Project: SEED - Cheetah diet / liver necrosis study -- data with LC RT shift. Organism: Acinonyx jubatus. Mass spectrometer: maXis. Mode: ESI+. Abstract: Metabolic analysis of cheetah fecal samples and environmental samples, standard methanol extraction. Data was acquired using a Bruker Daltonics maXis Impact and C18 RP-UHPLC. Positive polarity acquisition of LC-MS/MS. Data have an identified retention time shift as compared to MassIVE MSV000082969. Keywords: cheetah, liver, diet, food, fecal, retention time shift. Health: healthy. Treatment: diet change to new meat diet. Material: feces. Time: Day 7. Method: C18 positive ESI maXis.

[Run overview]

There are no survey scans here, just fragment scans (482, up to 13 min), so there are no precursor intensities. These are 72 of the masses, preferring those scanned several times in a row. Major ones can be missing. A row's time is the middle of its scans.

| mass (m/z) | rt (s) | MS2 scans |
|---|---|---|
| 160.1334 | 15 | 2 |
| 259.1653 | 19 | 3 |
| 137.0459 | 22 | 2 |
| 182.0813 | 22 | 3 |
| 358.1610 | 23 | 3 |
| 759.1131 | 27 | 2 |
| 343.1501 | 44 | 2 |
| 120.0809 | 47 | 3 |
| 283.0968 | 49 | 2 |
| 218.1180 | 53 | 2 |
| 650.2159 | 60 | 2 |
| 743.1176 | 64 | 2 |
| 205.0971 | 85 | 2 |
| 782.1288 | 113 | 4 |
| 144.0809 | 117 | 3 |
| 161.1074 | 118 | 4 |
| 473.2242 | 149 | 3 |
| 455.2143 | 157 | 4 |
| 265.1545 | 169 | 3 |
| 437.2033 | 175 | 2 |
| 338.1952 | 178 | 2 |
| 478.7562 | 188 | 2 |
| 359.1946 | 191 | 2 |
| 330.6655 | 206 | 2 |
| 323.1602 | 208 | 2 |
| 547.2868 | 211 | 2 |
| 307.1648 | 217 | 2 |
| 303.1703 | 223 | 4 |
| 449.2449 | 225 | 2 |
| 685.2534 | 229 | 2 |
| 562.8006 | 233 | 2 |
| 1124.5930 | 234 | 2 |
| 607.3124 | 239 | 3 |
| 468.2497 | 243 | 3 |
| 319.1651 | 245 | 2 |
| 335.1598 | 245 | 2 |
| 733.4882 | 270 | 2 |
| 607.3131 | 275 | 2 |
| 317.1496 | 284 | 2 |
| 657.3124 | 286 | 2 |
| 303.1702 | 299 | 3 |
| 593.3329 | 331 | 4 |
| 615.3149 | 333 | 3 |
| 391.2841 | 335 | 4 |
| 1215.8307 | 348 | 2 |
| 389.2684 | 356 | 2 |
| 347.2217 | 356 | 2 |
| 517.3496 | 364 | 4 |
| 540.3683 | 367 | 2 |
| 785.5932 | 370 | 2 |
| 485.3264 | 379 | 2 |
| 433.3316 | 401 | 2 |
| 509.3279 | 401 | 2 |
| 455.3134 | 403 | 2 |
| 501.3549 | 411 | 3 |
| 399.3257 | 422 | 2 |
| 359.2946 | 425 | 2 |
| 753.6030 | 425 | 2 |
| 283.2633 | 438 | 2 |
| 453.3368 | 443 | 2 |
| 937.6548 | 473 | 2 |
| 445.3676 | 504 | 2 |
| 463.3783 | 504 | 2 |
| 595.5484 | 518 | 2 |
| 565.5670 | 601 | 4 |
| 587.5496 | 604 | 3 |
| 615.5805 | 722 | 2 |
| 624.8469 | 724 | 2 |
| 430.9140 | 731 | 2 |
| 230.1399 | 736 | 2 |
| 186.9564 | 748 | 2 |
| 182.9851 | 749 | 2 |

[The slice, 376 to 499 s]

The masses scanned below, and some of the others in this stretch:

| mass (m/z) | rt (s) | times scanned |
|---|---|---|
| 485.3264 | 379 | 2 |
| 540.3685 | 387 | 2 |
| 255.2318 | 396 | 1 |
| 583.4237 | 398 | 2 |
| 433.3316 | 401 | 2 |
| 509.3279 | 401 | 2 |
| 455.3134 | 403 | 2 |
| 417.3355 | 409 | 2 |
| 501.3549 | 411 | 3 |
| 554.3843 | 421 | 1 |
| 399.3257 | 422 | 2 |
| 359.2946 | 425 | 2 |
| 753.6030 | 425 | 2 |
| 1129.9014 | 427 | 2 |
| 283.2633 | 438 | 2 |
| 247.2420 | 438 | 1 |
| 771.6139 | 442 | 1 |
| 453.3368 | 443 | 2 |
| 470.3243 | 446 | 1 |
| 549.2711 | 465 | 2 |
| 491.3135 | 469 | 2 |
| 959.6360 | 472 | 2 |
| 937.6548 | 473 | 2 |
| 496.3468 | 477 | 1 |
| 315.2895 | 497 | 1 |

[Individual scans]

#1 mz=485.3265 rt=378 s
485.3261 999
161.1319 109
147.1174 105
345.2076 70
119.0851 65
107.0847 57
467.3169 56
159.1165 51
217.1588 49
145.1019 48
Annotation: Composition C30H45O5+; not identified further.
Assigned peaks:
  485.3261 C30H45O5+ precursor
  467.3169 C30H43O4+ (H2O lost)
  345.2076 C21H29O4+
  217.1588 C15H21O+
  161.1319 C12H17+
  159.1165 C12H15+
  147.1174 C11H15+
  145.1019 C11H13+
  119.0851 C9H11+
  107.0847 C8H11+

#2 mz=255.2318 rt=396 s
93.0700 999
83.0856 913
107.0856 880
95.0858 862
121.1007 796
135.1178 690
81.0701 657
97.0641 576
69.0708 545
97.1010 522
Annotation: Composition C16H31O2+; not identified further. Class: Fatty Acyls.
Assigned peaks:
  135.1178 C10H15+
  121.1007 C9H13+
  107.0856 C8H11+
  97.1010 C7H13+
  97.0641 C6H9O+
  95.0858 C7H11+
  93.0700 C7H9+
  83.0856 C6H11+
  81.0701 C6H9+
  69.0708 C5H9+

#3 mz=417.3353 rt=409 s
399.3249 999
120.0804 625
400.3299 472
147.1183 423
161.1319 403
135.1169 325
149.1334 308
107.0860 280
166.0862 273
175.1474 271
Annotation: Neutral losses: H2O to 399.3249. By mass alone: 135.1169 C10H15+, 120.0804 C8H10N+, 107.0860 C8H11+. Commonly read as 120.0804 (phenylalanine immonium), though other structures fit. No formula scored well. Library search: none.

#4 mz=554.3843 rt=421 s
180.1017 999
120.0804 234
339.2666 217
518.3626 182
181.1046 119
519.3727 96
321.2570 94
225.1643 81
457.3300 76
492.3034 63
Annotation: C34H52NO5+; most likely C34H51NO5 as [M+H]+. No structure assigned. Class: Steroids and steroid derivatives.
Ranked candidates for C34H51NO5 [M+H]+:
  COC(=O)C(Cc1ccccc1)NC(=O)CCC(C)C1CCC2C3C(O)CC4CC(O)CCC4(C)C3CCC12C 21%
  COC(=O)C(Cc1ccccc1)NC(=O)CCC(C)C1CCC2C3CCC4CC(O)CCC4(C)C3CC(O)C12C (in silico) 11%
  COC(=O)C(Cc1ccccc1)NC(=O)CCC(C)C1CCC2C3CC(O)C4CC(O)CCC4(C)C3CCC12C 8%
  something else 60%
Assigned peaks:
  518.3626 C34H48NO3+ (2 H2O lost)
  457.3300 C29H45O4+ (C5H7NO lost)
  321.2570 C24H33+
  225.1643 C17H21+
  180.1017 C10H14NO2+
  120.0804 C8H10N+

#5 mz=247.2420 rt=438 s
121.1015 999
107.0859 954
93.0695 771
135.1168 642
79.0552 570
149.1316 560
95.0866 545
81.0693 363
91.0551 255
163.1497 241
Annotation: Composition C18H31+; not identified further.
Assigned peaks:
  149.1316 C11H17+ (C7H14 lost)
  135.1168 C10H15+
  121.1015 C9H13+
  107.0859 C8H11+
  93.0695 C7H9+
  91.0551 C7H7+
  81.0693 C6H9+
  79.0552 C6H7+

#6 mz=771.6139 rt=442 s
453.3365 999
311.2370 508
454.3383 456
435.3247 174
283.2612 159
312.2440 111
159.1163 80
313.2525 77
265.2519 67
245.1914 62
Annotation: Tentative composition C48H83O7+. This ion alone may not settle the call.
Assigned peaks:
  453.3365 C30H45O3+
  313.2525 C22H33O+
  312.2440 C22H32O+•
  311.2370 C22H31O+
  265.2519 C18H33O+
  159.1163 C12H15+

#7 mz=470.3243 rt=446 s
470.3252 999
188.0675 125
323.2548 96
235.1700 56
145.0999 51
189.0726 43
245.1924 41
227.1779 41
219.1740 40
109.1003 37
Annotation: Tentative composition C27H45NNaO4+.
Assigned peaks:
  470.3252 C27H45NNaO4+ precursor
  323.2548 C18H36NaO3+
  235.1700 C15H23O2+
  219.1740 C15H23O+
  188.0675 C9H11NNaO2+
  109.1003 C8H13+

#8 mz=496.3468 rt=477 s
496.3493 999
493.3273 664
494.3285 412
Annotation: Tentative composition C30H48NaO4+. What was isolated is the M+1 isotope of that ion.

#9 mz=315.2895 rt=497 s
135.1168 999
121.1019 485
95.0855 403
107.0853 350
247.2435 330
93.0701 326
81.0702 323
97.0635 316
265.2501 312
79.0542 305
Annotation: C19H39O3+; most likely C19H38O3 as [M+H]+. No structure assigned. Class: Fatty Acyls.
Assigned peaks:
  135.1168 C10H15+
  121.1019 C9H13+
  107.0853 C8H11+
  95.0855 C7H11+
  93.0701 C7H9+
  81.0702 C6H9+
  79.0542 C6H7+

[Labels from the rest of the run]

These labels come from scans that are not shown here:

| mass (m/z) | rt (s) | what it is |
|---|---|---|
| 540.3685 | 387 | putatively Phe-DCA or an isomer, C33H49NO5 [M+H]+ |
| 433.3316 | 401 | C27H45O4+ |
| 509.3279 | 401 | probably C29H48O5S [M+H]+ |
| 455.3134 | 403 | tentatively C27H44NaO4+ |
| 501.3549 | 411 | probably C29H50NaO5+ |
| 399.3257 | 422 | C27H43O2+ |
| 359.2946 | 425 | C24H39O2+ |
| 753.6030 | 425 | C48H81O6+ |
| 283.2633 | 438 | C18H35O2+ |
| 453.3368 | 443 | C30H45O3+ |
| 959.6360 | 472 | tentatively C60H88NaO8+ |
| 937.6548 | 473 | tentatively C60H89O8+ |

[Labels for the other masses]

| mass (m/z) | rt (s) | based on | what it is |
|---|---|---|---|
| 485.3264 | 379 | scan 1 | C30H45O5+ |
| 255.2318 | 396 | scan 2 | C16H31O2+ |
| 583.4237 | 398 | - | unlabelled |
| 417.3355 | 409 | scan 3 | unlabelled |
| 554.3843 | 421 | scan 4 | probably C34H51NO5 [M+H]+ |
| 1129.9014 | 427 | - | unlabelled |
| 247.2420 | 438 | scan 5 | C18H31+ |
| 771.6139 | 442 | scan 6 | tentatively C48H83O7+ |
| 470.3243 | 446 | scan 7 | tentatively C27H45NNaO4+ |
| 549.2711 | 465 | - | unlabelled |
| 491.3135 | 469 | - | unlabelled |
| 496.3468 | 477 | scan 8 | perhaps an isotope peak of C30H48NaO4+ |
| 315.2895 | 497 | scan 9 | probably C19H38O3 [M+H]+ |